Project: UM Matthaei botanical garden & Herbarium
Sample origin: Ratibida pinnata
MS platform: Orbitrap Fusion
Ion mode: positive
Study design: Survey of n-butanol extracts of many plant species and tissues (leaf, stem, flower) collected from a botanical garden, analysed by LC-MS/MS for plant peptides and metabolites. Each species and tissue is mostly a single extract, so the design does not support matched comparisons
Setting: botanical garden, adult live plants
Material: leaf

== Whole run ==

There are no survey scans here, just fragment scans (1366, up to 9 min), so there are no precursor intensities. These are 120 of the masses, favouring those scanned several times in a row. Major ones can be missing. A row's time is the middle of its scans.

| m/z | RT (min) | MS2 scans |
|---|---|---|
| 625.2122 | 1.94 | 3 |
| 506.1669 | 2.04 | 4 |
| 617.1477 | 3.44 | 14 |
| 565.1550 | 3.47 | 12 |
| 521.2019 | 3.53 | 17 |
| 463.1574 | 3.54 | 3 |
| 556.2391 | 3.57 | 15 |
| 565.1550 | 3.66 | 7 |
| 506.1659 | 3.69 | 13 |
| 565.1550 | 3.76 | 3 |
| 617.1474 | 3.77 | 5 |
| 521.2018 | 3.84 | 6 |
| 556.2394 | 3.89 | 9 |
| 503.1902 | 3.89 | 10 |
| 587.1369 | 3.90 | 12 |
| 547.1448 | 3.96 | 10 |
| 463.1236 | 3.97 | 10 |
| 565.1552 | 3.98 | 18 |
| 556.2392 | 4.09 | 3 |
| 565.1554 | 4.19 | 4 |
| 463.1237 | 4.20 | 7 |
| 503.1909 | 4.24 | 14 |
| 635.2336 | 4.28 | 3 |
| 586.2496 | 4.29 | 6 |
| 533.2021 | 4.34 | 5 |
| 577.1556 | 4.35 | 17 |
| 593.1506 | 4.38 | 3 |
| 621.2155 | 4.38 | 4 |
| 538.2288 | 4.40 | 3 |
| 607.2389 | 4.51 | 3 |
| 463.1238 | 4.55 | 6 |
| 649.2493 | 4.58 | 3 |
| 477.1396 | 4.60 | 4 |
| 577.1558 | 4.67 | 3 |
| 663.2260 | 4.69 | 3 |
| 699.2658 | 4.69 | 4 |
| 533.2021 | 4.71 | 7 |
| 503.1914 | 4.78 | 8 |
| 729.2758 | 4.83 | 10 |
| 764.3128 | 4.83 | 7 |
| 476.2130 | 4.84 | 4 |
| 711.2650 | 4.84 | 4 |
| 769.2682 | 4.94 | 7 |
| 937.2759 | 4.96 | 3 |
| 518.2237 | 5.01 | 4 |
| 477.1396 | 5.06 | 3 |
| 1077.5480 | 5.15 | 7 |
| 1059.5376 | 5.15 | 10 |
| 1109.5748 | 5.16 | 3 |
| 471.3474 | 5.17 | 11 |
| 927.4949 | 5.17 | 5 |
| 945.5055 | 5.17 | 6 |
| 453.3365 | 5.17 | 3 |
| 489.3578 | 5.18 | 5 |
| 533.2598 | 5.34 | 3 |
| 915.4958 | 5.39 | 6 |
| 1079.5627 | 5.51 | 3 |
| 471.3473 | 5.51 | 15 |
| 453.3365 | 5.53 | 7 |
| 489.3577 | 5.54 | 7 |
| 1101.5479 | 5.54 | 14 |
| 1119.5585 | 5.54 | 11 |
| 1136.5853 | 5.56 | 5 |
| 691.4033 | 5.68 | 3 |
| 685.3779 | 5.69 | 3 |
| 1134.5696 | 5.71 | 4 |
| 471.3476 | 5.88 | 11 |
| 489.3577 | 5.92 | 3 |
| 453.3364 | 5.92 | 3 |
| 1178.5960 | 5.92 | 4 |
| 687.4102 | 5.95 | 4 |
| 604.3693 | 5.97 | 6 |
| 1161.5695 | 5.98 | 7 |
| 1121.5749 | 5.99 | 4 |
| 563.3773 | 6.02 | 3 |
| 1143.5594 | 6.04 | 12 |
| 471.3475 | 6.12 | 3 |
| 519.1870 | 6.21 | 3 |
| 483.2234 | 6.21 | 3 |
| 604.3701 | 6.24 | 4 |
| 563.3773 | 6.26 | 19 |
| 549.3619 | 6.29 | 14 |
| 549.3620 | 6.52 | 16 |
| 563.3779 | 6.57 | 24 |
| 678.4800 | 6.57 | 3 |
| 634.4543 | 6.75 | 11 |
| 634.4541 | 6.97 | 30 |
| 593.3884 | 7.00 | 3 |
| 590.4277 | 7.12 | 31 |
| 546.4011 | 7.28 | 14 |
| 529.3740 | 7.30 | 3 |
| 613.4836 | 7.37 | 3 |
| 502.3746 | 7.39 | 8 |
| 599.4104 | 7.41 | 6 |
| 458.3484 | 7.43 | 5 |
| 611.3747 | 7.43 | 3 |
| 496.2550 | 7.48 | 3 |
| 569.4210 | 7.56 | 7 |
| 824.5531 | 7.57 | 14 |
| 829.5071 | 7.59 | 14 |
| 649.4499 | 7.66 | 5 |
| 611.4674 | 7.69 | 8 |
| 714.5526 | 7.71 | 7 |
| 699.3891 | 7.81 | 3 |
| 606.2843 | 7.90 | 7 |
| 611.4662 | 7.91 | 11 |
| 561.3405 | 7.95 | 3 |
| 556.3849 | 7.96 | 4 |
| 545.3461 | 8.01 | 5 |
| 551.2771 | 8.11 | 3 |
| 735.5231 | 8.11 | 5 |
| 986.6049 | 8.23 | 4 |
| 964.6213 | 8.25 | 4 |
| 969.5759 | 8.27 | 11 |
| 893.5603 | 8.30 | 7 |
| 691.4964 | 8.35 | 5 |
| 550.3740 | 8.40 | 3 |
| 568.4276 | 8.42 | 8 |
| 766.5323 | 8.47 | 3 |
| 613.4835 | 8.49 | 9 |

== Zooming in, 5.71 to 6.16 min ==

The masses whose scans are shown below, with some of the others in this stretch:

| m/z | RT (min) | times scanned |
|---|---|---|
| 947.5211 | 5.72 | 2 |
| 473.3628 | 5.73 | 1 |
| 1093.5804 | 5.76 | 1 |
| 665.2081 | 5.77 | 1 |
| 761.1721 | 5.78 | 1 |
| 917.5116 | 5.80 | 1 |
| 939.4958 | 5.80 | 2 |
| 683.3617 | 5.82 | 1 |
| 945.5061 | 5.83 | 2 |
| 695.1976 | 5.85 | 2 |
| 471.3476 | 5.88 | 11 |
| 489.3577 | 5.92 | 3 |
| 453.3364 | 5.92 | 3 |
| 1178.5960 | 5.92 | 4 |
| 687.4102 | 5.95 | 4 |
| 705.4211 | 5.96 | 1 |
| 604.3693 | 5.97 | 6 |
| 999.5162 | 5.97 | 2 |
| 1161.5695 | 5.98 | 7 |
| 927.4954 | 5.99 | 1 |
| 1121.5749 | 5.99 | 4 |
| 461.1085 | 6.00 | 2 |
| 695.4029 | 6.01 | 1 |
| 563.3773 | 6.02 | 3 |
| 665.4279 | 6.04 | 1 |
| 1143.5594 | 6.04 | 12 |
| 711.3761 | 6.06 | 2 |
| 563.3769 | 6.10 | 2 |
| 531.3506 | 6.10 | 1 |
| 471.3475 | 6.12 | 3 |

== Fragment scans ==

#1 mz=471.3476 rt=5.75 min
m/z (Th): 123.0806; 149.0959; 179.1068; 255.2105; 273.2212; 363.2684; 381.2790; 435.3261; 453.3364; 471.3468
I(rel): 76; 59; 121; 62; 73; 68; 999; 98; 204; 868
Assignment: Ion formula C30H47O4+; adduct and structure open. Possibly formed in the source. Estimated probability 1.00.
Peaks: m/z 123.0806 C8H11O+; m/z 149.0959 C10H13O+; m/z 179.1068 C11H15O2+; m/z 255.2105 C19H27+; m/z 273.2212 C19H29O+; m/z 381.2790 C26H37O2+; m/z 435.3261 C30H43O2+; m/z 453.3364 C30H45O3+; m/z 471.3468 C30H47O4+ precursor

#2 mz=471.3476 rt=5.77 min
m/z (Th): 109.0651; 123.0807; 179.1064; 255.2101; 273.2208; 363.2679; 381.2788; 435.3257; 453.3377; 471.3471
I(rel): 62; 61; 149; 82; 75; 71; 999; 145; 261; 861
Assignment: Ion formula C30H47O4+; adduct and structure open. Possibly formed in the source. Estimated probability 1.00.
Peaks: m/z 109.0651 C7H9O+; m/z 123.0807 C8H11O+; m/z 179.1064 C11H15O2+; m/z 255.2101 C19H27+; m/z 273.2208 C19H29O+; m/z 381.2788 C26H37O2+; m/z 435.3257 C30H43O2+; m/z 453.3377 C30H45O3+; m/z 471.3471 C30H47O4+ precursor

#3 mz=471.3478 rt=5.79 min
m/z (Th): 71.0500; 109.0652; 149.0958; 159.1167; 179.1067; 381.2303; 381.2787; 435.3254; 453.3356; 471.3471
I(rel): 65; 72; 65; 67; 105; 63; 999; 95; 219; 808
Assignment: Ion formula C30H47O4+; adduct and structure open. Possibly formed in the source. Estimated probability 1.00.
Peaks: m/z 71.0500 C4H7O+; m/z 109.0652 C7H9O+; m/z 149.0958 C10H13O+; m/z 159.1167 C12H15+; m/z 179.1067 C11H15O2+; m/z 381.2787 C26H37O2+; m/z 435.3254 C30H43O2+; m/z 453.3356 C30H45O3+; m/z 471.3471 C30H47O4+ precursor

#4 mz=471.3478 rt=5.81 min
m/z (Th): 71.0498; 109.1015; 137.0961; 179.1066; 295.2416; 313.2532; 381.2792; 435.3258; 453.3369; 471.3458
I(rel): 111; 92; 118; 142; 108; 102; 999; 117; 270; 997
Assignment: Ion formula C30H47O4+; adduct and structure open. Possibly formed in the source. Estimated probability 1.00.
Peaks: m/z 71.0498 C4H7O+; m/z 109.1015 C8H13+; m/z 137.0961 C9H13O+; m/z 179.1066 C11H15O2+; m/z 295.2416 C22H31+; m/z 313.2532 C22H33O+; m/z 381.2792 C26H37O2+; m/z 435.3258 C30H43O2+; m/z 453.3369 C30H45O3+; m/z 471.3458 C30H47O4+ precursor

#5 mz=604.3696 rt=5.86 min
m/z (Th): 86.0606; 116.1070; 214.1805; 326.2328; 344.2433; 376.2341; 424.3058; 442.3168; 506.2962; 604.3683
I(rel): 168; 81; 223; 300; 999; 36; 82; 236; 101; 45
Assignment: Ion formula probably C30H54NO11+. Another ion of the same compound would help confirm this. Estimated probability 0.56.
Peaks: m/z 86.0606 C4H8NO+; m/z 116.1070 C6H14NO+; m/z 214.1805 C12H24NO2+; m/z 326.2328 C18H32NO4+; m/z 344.2433 C18H34NO5+; m/z 424.3058 C24H42NO5+; m/z 442.3168 C24H44NO6+; m/z 506.2962 C24H44NO10+; m/z 604.3683 C30H54NO11+ precursor

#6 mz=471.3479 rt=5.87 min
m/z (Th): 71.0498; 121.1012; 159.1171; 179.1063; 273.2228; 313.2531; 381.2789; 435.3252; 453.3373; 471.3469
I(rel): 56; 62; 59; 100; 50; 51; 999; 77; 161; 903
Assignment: Ion formula C30H47O4+; adduct and structure open. Estimated probability 1.00.
Peaks: m/z 71.0498 C4H7O+; m/z 121.1012 C9H13+; m/z 159.1171 C12H15+; m/z 179.1063 C11H15O2+; m/z 313.2531 C22H33O+; m/z 381.2789 C26H37O2+; m/z 435.3252 C30H43O2+; m/z 453.3373 C30H45O3+; m/z 471.3469 C30H47O4+ precursor

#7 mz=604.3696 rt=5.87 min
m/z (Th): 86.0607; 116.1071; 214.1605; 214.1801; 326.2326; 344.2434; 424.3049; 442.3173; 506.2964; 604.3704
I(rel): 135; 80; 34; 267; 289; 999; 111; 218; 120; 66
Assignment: Ion formula probably C30H54NO11+. Another ion of the same compound would help confirm this. Estimated probability 0.54.
Peaks: m/z 86.0607 C4H8NO+; m/z 116.1071 C6H14NO+; m/z 214.1801 C12H24NO2+; m/z 326.2326 C18H32NO4+; m/z 344.2434 C18H34NO5+; m/z 424.3049 C24H42NO5+; m/z 442.3173 C24H44NO6+; m/z 506.2964 C24H44NO10+; m/z 604.3704 C30H54NO11+ precursor

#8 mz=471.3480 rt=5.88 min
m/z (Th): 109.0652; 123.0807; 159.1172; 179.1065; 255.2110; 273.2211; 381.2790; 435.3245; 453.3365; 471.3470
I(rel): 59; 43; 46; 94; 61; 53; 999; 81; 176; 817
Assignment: Ion formula C30H47O4+; adduct and structure open. Estimated probability 1.00.
Peaks: m/z 109.0652 C7H9O+; m/z 123.0807 C8H11O+; m/z 159.1172 C12H15+; m/z 179.1065 C11H15O2+; m/z 255.2110 C19H27+; m/z 273.2211 C19H29O+; m/z 381.2790 C26H37O2+; m/z 453.3365 C30H45O3+; m/z 471.3470 C30H47O4+ precursor

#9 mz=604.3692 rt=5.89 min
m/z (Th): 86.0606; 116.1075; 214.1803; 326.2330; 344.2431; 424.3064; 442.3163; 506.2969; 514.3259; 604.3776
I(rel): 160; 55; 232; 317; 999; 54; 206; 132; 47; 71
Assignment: Ion formula probably C30H54NO11+. Another ion of the same compound would help confirm this. Estimated probability 0.61.
Peaks: m/z 86.0606 C4H8NO+; m/z 116.1075 C6H14NO+; m/z 214.1803 C12H24NO2+; m/z 326.2330 C18H32NO4+; m/z 344.2431 C18H34NO5+; m/z 424.3064 C24H42NO5+; m/z 442.3163 C24H44NO6+; m/z 506.2969 C24H44NO10+

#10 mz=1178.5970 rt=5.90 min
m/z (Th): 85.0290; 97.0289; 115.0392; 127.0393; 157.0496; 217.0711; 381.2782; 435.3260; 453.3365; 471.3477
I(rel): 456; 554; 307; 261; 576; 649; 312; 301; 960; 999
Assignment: Likely formula C56H88O25 ([M+NH4]+, ion C56H92NO25+). Estimated probability 0.98. Likely class: Steroids and steroid derivatives.
Peaks: m/z 85.0290 C4H5O2+; m/z 97.0289 C5H5O2+; m/z 115.0392 C5H7O3+; m/z 127.0393 C6H7O3+; m/z 157.0496 C7H9O4+; m/z 217.0711 C9H13O6+; m/z 381.2782 C26H37O2+; m/z 435.3260 C30H43O2+; m/z 453.3365 C30H45O3+; m/z 471.3477 C30H47O4+

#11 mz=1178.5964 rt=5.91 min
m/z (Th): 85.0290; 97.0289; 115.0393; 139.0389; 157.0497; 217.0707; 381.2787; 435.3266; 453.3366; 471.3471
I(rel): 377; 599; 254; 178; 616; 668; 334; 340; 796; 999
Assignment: Likely formula C56H88O25 ([M+NH4]+, ion C56H92NO25+). Estimated probability 0.98. Likely class: Steroids and steroid derivatives.
Peaks: m/z 85.0290 C4H5O2+; m/z 97.0289 C5H5O2+; m/z 115.0393 C5H7O3+; m/z 139.0389 C7H7O3+; m/z 157.0497 C7H9O4+; m/z 217.0707 C9H13O6+; m/z 381.2787 C26H37O2+; m/z 435.3266 C30H43O2+; m/z 453.3366 C30H45O3+; m/z 471.3471 C30H47O4+

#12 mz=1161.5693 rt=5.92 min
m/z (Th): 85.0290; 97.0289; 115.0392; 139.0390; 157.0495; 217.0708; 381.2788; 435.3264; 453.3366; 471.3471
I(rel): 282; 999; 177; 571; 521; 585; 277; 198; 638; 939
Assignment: Elutes with scan 10, and together they fit one molecule, C56H88O25, as [M+NH4]+ there and [M+H]+ here. The ion is then C56H89O25+.
Peaks: m/z 85.0290 C4H5O2+; m/z 97.0289 C5H5O2+; m/z 115.0392 C5H7O3+; m/z 139.0390 C7H7O3+; m/z 157.0495 C7H9O4+; m/z 217.0708 C9H13O6+; m/z 381.2788 C26H37O2+; m/z 435.3264 C30H43O2+; m/z 453.3366 C30H45O3+; m/z 471.3471 C30H47O4+

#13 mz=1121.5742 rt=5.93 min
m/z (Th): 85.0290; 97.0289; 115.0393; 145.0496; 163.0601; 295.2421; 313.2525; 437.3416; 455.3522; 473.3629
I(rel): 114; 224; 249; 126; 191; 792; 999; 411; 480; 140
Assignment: Ion formula probably C54H89O24+. Estimated probability 0.63.
Peaks: m/z 85.0290 C4H5O2+; m/z 97.0289 C5H5O2+; m/z 115.0393 C5H7O3+; m/z 145.0496 C6H9O4+; m/z 163.0601 C6H11O5+; m/z 295.2421 C22H31+; m/z 313.2525 C22H33O+; m/z 437.3416 C30H45O2+; m/z 455.3522 C30H47O3+; m/z 473.3629 C30H49O4+

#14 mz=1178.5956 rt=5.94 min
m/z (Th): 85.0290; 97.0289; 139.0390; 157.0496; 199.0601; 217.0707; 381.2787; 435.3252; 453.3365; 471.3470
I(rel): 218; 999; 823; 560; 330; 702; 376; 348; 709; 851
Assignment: Likely formula C56H88O25 ([M+NH4]+, ion C56H92NO25+). Estimated probability 0.98. Likely class: Steroids and steroid derivatives.
Peaks: m/z 85.0290 C4H5O2+; m/z 97.0289 C5H5O2+; m/z 139.0390 C7H7O3+; m/z 157.0496 C7H9O4+; m/z 199.0601 C9H11O5+; m/z 217.0707 C9H13O6+; m/z 381.2787 C26H37O2+; m/z 435.3252 C30H43O2+; m/z 453.3365 C30H45O3+; m/z 471.3470 C30H47O4+

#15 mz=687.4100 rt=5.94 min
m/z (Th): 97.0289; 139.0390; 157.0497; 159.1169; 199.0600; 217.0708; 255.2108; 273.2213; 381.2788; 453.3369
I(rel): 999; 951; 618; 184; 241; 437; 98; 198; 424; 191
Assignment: Ion formula C39H59O10+; adduct and structure open. Estimated probability 0.95. Likely class: Steroids and steroid derivatives.
Peaks: m/z 97.0289 C5H5O2+; m/z 139.0390 C7H7O3+; m/z 157.0497 C7H9O4+; m/z 159.1169 C12H15+; m/z 199.0600 C9H11O5+; m/z 217.0708 C9H13O6+; m/z 255.2108 C19H27+; m/z 273.2213 C19H29O+; m/z 381.2788 C26H37O2+; m/z 453.3369 C30H45O3+

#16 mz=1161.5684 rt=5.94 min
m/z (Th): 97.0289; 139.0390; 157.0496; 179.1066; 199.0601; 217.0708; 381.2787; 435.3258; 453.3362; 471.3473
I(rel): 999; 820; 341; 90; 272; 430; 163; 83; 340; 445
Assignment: Appears at about the same time as scan 10, and the two masses fit one molecule, C56H88O25, as [M+NH4]+ there and [M+H]+ here. That would make the ion C56H89O25+.
Peaks: m/z 97.0289 C5H5O2+; m/z 139.0390 C7H7O3+; m/z 157.0496 C7H9O4+; m/z 179.1066 C11H15O2+; m/z 199.0601 C9H11O5+; m/z 217.0708 C9H13O6+; m/z 381.2787 C26H37O2+; m/z 435.3258 C30H43O2+; m/z 453.3362 C30H45O3+; m/z 471.3473 C30H47O4+

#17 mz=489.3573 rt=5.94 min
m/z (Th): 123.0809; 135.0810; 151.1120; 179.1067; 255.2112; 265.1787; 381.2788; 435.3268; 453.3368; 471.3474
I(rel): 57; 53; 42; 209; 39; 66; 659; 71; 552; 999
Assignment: Ion formula C30H49O5+; adduct and structure open. Estimated probability 1.00.
Peaks: m/z 123.0809 C8H11O+; m/z 135.0810 C9H11O+; m/z 151.1120 C10H15O+; m/z 179.1067 C11H15O2+; m/z 435.3268 C30H43O2+; m/z 453.3368 C30H45O3+; m/z 471.3474 C30H47O4+

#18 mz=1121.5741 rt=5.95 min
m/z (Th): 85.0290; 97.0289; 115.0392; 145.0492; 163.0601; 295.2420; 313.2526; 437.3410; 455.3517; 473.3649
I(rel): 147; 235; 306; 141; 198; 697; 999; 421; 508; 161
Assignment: Ion formula probably C54H89O24+. Estimated probability 0.63.
Peaks: m/z 85.0290 C4H5O2+; m/z 97.0289 C5H5O2+; m/z 115.0392 C5H7O3+; m/z 145.0492 C6H9O4+; m/z 163.0601 C6H11O5+; m/z 295.2420 C22H31+; m/z 313.2526 C22H33O+; m/z 437.3410 C30H45O2+; m/z 455.3517 C30H47O3+

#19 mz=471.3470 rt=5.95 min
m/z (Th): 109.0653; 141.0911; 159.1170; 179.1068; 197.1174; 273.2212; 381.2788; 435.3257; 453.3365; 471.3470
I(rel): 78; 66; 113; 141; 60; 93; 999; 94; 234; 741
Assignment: Ion formula C30H47O4+; adduct and structure open. Estimated probability 1.00.
Peaks: m/z 109.0653 C7H9O+; m/z 141.0911 C8H13O2+; m/z 159.1170 C12H15+; m/z 179.1068 C11H15O2+; m/z 197.1174 C11H17O3+; m/z 273.2212 C19H29O+; m/z 381.2788 C26H37O2+; m/z 435.3257 C30H43O2+; m/z 453.3365 C30H45O3+; m/z 471.3470 C30H47O4+ precursor

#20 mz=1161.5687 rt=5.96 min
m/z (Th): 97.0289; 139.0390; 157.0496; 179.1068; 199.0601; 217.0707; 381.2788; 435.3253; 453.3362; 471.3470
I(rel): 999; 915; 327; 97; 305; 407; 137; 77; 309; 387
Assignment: Elutes with scan 10, and together they fit one molecule, C56H88O25, as [M+NH4]+ there and [M+H]+ here. So this ion is probably C56H89O25+.
Peaks: m/z 97.0289 C5H5O2+; m/z 139.0390 C7H7O3+; m/z 157.0496 C7H9O4+; m/z 179.1068 C11H15O2+; m/z 199.0601 C9H11O5+; m/z 217.0707 C9H13O6+; m/z 381.2788 C26H37O2+; m/z 435.3253 C30H43O2+; m/z 453.3362 C30H45O3+; m/z 471.3470 C30H47O4+

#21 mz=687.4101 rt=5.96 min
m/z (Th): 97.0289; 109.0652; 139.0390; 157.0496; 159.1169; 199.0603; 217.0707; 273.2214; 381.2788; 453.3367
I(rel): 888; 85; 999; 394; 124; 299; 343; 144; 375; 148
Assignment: Ion formula C39H59O10+; adduct and structure open. Estimated probability 0.95. Likely class: Steroids and steroid derivatives.
Peaks: m/z 97.0289 C5H5O2+; m/z 109.0652 C7H9O+; m/z 139.0390 C7H7O3+; m/z 157.0496 C7H9O4+; m/z 159.1169 C12H15+; m/z 199.0603 C9H11O5+; m/z 217.0707 C9H13O6+; m/z 273.2214 C19H29O+; m/z 381.2788 C26H37O2+; m/z 453.3367 C30H45O3+

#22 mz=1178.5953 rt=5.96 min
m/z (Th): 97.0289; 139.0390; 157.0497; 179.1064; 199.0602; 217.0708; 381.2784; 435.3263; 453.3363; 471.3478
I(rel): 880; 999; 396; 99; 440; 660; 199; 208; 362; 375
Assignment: Likely formula C56H88O25 ([M+NH4]+, ion C56H92NO25+). Estimated probability 0.98. Likely class: Steroids and steroid derivatives.
Peaks: m/z 97.0289 C5H5O2+; m/z 139.0390 C7H7O3+; m/z 157.0497 C7H9O4+; m/z 179.1064 C11H15O2+; m/z 199.0602 C9H11O5+; m/z 217.0708 C9H13O6+; m/z 381.2784 C26H37O2+; m/z 435.3263 C30H43O2+; m/z 453.3363 C30H45O3+; m/z 471.3478 C30H47O4+

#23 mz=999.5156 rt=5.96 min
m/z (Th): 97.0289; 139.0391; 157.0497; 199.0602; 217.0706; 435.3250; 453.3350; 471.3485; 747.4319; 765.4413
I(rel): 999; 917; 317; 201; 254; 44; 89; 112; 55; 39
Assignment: Likely formula C50H78O20 ([M+H]+, ion C50H79O20+). Estimated probability 0.75.
Peaks: m/z 97.0289 C5H5O2+; m/z 139.0391 C7H7O3+; m/z 157.0497 C7H9O4+; m/z 199.0602 C9H11O5+; m/z 217.0706 C9H13O6+; m/z 435.3250 C30H43O2+; m/z 471.3485 C30H47O4+; m/z 747.4319 C41H63O12+

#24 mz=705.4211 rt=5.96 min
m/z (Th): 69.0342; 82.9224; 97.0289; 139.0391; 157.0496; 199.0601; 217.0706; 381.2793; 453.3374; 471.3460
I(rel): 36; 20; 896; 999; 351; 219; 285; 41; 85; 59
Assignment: Likely formula C39H60O11 ([M+H]+, ion C39H61O11+). Estimated probability 0.94. Likely class: Steroids and steroid derivatives.
Peaks: m/z 97.0289 C5H5O2+; m/z 139.0391 C7H7O3+; m/z 157.0496 C7H9O4+; m/z 199.0601 C9H11O5+; m/z 217.0706 C9H13O6+; m/z 381.2793 C26H37O2+; m/z 453.3374 C30H45O3+; m/z 471.3460 C30H47O4+
Chance of each structure for C39H60O11 [M+H]+: 0.29 CC(=O)OC1COC(OC2CCC34CC35CCC3(C)C6C(C)CC7OC6(OC7C(C)(C)O)C(O)C3(C)C5CCC4C2(C)C)C(OC(C)=O)C1O; 0.71 not listed

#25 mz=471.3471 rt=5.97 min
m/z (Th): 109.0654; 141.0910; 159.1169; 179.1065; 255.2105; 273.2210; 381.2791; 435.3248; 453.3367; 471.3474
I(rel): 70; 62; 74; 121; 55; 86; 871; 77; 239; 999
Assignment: Ion formula C30H47O4+; adduct and structure open. Estimated probability 1.00.
Peaks: m/z 109.0654 C7H9O+; m/z 141.0910 C8H13O2+; m/z 159.1169 C12H15+; m/z 179.1065 C11H15O2+; m/z 255.2105 C19H27+; m/z 273.2210 C19H29O+; m/z 381.2791 C26H37O2+; m/z 435.3248 C30H43O2+; m/z 453.3367 C30H45O3+; m/z 471.3474 C30H47O4+ precursor

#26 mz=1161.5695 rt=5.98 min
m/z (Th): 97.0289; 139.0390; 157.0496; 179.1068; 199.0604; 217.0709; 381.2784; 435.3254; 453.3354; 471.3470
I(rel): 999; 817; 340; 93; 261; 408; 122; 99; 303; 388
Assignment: Elutes with scan 10, and together they fit one molecule, C56H88O25, as [M+NH4]+ there and [M+H]+ here. That would make the ion C56H89O25+.
Peaks: m/z 97.0289 C5H5O2+; m/z 139.0390 C7H7O3+; m/z 157.0496 C7H9O4+; m/z 179.1068 C11H15O2+; m/z 199.0604 C9H11O5+; m/z 217.0709 C9H13O6+; m/z 381.2784 C26H37O2+; m/z 435.3254 C30H43O2+; m/z 453.3354 C30H45O3+; m/z 471.3470 C30H47O4+

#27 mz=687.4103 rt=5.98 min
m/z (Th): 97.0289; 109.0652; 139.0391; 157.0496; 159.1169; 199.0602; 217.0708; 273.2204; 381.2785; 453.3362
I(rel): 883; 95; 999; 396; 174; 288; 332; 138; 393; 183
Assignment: Comes out with scan 24, and the two masses fit one molecule, C39H60O11, as [M+H]+ there and [M+H-H2O]+ here. That would make the ion C39H59O10+.
Peaks: m/z 97.0289 C5H5O2+; m/z 109.0652 C7H9O+; m/z 139.0391 C7H7O3+; m/z 157.0496 C7H9O4+; m/z 159.1169 C12H15+; m/z 199.0602 C9H11O5+; m/z 217.0708 C9H13O6+; m/z 381.2785 C26H37O2+; m/z 453.3362 C30H45O3+

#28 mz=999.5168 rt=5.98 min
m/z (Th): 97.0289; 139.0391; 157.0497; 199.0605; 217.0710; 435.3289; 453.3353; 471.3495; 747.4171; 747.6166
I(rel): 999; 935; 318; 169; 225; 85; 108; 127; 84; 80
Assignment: Likely formula C50H78O20 ([M+H]+, ion C50H79O20+). Estimated probability 0.74.
Peaks: m/z 97.0289 C5H5O2+; m/z 139.0391 C7H7O3+; m/z 157.0497 C7H9O4+; m/z 199.0605 C9H11O5+; m/z 217.0710 C9H13O6+; m/z 453.3353 C30H45O3+; m/z 747.4171 C37H63O15+

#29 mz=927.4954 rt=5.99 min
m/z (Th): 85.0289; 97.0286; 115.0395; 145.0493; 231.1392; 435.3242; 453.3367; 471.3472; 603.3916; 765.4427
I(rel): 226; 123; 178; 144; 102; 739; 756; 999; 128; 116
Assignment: Ion formula C47H75O18+; adduct and structure open. Estimated probability 0.96.
Peaks: m/z 85.0289 C4H5O2+; m/z 97.0286 C5H5O2+; m/z 115.0395 C5H7O3+; m/z 145.0493 C6H9O4+; m/z 453.3367 C30H45O3+; m/z 471.3472 C30H47O4+; m/z 603.3916 C35H55O8+; m/z 765.4427 C41H65O13+
Chance of each structure for C47H74O18 [M+H]+: 0.08 CC1(C=O)CCC23COC4(CCC5C6(C)CCC(OC7OCC(OC8OC(CO)C(O)C(O)C8O)C(O)C7OC7OC(CO)C(O)C(O)C7O)C(C)(C)C6CCC5(C)C4(C)CC2=O)C3C1 (in silico); 0.04 CC1(C)CC2C3=CCC4C5(C)CCC(OC6OC(COC7OCC(O)C(O)C7OC7OC(CO)C(O)C(O)C7O)C(O)C(O)C6O)C(C)(C)C5CCC4(C)C3(C)CC(O)C23CC1OC3=O; 0.88 not listed

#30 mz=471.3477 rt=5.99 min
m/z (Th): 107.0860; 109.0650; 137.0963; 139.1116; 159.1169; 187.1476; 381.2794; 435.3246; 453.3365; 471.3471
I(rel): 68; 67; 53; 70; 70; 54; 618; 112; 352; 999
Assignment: Ion formula C30H47O4+; adduct and structure open. Estimated probability 1.00.
Peaks: m/z 107.0860 C8H11+; m/z 109.0650 C7H9O+; m/z 137.0963 C9H13O+; m/z 139.1116 C9H15O+; m/z 159.1169 C12H15+; m/z 187.1476 C14H19+; m/z 381.2794 C26H37O2+; m/z 435.3246 C30H43O2+; m/z 453.3365 C30H45O3+; m/z 471.3471 C30H47O4+ precursor

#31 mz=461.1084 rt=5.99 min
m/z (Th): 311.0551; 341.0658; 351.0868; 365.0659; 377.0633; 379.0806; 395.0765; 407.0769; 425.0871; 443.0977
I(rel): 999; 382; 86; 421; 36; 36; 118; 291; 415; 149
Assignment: Likely formula C22H20O11 ([M+H]+, ion C22H21O11+). Estimated probability 0.94.
Peaks: m/z 311.0551 C17H11O6+; m/z 341.0658 C18H13O7+; m/z 351.0868 C20H15O6+; m/z 365.0659 C20H13O7+; m/z 395.0765 C21H15O8+; m/z 407.0769 C22H15O8+; m/z 425.0871 C22H17O9+; m/z 443.0977 C22H19O10+

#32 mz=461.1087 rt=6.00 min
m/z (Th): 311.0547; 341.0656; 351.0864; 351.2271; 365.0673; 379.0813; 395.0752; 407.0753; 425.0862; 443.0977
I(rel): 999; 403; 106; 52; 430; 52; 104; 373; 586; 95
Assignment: Likely formula C22H20O11 ([M+H]+, ion C22H21O11+). Estimated probability 0.93.
Peaks: m/z 311.0547 C17H11O6+; m/z 341.0656 C18H13O7+; m/z 351.0864 C20H15O6+; m/z 365.0673 C20H13O7+; m/z 379.0813 C21H15O7+; m/z 395.0752 C21H15O8+; m/z 407.0753 C22H15O8+; m/z 425.0862 C22H17O9+; m/z 443.0977 C22H19O10+

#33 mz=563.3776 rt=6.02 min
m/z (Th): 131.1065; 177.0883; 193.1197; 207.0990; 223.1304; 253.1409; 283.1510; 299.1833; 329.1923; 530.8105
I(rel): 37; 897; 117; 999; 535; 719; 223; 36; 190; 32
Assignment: Tentative formulas, best first: C27H56NaO10+, score 0.13.

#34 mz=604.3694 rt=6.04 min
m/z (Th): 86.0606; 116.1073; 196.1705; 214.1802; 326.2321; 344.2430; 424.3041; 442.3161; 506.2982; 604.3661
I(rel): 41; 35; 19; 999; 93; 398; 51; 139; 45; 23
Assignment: Ion formula probably C30H54NO11+. Another ion of the same compound would help confirm this. Estimated probability 0.82.
Peaks: m/z 86.0606 C4H8NO+; m/z 214.1802 C12H24NO2+; m/z 326.2321 C18H32NO4+; m/z 344.2430 C18H34NO5+; m/z 442.3161 C24H44NO6+; m/z 506.2982 C24H44NO10+; m/z 604.3661 C30H54NO11+ precursor

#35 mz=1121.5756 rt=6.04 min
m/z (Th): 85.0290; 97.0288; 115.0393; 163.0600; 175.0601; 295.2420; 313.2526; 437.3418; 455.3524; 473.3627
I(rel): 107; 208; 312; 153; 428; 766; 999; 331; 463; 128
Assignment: Ion formula probably C54H89O24+. Estimated probability 0.63.
Peaks: m/z 85.0290 C4H5O2+; m/z 97.0288 C5H5O2+; m/z 115.0393 C5H7O3+; m/z 163.0600 C6H11O5+; m/z 175.0601 C7H11O5+; m/z 295.2420 C22H31+; m/z 313.2526 C22H33O+; m/z 437.3418 C30H45O2+; m/z 455.3524 C30H47O3+; m/z 473.3627 C30H49O4+

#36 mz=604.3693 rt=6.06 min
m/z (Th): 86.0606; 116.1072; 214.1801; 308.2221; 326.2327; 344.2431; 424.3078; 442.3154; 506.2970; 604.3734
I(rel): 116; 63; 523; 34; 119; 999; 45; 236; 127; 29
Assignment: Ion formula probably C30H54NO11+. Another ion of the same compound would help confirm this. Estimated probability 0.74.
Peaks: m/z 86.0606 C4H8NO+; m/z 116.1072 C6H14NO+; m/z 214.1801 C12H24NO2+; m/z 326.2327 C18H32NO4+; m/z 344.2431 C18H34NO5+; m/z 442.3154 C24H44NO6+; m/z 506.2970 C24H44NO10+; m/z 604.3734 C30H54NO11+ precursor

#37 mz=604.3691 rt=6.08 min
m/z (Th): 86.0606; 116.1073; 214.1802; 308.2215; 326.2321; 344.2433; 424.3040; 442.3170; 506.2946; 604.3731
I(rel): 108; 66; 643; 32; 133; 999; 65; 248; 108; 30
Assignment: Neutral losses: C6H10O5 to 442.3170. Tentative formulas, best first: C30H54NO11+, score 0.76. Under C30H54NO11+: assigned ions: 506.2946 C24H44NO10+, 442.3170 C24H44NO6+, 344.2433 C18H34NO5+, 326.2321 C18H32NO4+, 214.1802 C12H24NO2+.

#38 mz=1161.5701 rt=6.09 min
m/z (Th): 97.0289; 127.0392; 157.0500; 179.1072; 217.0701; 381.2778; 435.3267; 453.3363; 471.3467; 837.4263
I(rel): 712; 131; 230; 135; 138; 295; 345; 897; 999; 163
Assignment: Comes out with scan 10, and the two masses fit one molecule, C56H88O25, as [M+NH4]+ there and [M+H]+ here. That would make the ion C56H89O25+.
Peaks: m/z 97.0289 C5H5O2+; m/z 127.0392 C6H7O3+; m/z 157.0500 C7H9O4+; m/z 179.1072 C11H15O2+; m/z 217.0701 C9H13O6+; m/z 381.2778 C26H37O2+; m/z 435.3267 C30H43O2+; m/z 453.3363 C30H45O3+; m/z 471.3467 C30H47O4+; m/z 837.4263 C43H65O16+

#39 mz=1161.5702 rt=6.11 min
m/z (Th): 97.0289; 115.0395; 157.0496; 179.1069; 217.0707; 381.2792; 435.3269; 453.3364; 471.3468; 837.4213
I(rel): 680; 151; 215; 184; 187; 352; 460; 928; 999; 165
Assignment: This mass peaks at the same time as that of scan 10, and together they fit one molecule, C56H88O25, as [M+NH4]+ there and [M+H]+ here. So this ion is probably C56H89O25+.
Peaks: m/z 97.0289 C5H5O2+; m/z 115.0395 C5H7O3+; m/z 157.0496 C7H9O4+; m/z 179.1069 C11H15O2+; m/z 217.0707 C9H13O6+; m/z 381.2792 C26H37O2+; m/z 435.3269 C30H43O2+; m/z 453.3364 C30H45O3+; m/z 471.3468 C30H47O4+

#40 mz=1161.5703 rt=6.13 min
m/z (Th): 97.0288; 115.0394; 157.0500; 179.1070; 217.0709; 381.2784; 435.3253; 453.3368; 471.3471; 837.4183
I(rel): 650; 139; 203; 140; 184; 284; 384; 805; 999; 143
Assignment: This mass peaks at the same time as that of scan 10, and together they fit one molecule, C56H88O25, as [M+NH4]+ there and [M+H]+ here. That would make the ion C56H89O25+.
Peaks: m/z 97.0288 C5H5O2+; m/z 115.0394 C5H7O3+; m/z 157.0500 C7H9O4+; m/z 179.1070 C11H15O2+; m/z 217.0709 C9H13O6+; m/z 381.2784 C26H37O2+; m/z 435.3253 C30H43O2+; m/z 453.3368 C30H45O3+; m/z 471.3471 C30H47O4+

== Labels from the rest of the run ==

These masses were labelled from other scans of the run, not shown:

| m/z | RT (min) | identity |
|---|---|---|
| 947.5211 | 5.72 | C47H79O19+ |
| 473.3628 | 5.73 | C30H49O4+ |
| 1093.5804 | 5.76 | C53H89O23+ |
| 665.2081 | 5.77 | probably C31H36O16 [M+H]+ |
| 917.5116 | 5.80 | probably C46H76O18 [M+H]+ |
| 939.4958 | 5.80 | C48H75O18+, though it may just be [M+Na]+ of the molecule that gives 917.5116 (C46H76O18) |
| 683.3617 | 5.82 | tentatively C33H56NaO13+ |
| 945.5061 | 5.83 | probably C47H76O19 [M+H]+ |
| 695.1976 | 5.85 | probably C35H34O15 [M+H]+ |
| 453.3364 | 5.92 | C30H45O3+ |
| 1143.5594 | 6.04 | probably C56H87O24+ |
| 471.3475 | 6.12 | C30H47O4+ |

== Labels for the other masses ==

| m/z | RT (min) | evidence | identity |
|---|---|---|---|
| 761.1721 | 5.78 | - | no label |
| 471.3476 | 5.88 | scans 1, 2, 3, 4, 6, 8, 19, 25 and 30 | C30H47O4+ |
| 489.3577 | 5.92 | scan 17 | C30H49O5+ |
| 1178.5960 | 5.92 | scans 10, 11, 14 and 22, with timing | probably [M+NH4]+ of the molecule that gives 1161.5695 (C56H88O25) |
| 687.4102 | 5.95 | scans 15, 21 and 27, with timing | probably [M+H-H2O]+ of the molecule that gives 705.4211 (C39H60O11) |
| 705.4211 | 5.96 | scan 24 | probably C39H60O11 [M+H]+ |
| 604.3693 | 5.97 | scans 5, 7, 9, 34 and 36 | tentatively C30H54NO11+ |
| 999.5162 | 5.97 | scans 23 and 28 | probably C50H78O20 [M+H]+ |
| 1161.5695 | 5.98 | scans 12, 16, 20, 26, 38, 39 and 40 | probably C56H88O25 [M+H]+ |
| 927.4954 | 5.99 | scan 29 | C47H75O18+ |
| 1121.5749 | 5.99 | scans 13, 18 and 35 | tentatively C54H89O24+ |
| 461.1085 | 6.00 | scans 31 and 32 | probably C22H20O11 [M+H]+ |
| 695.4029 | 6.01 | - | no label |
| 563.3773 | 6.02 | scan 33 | no label |
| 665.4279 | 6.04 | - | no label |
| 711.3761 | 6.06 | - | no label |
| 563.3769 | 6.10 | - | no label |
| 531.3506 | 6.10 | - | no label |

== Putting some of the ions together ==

- At 5.96 min, 2 masses probably come from one molecule, C39H60O11: 705.4211 [M+H]+ and 687.4102 [M+H-H2O]+.
- At 5.98 min, 2 masses probably come from one molecule, C56H88O25: 1161.5695 [M+H]+ and 1178.5960 [M+NH4]+.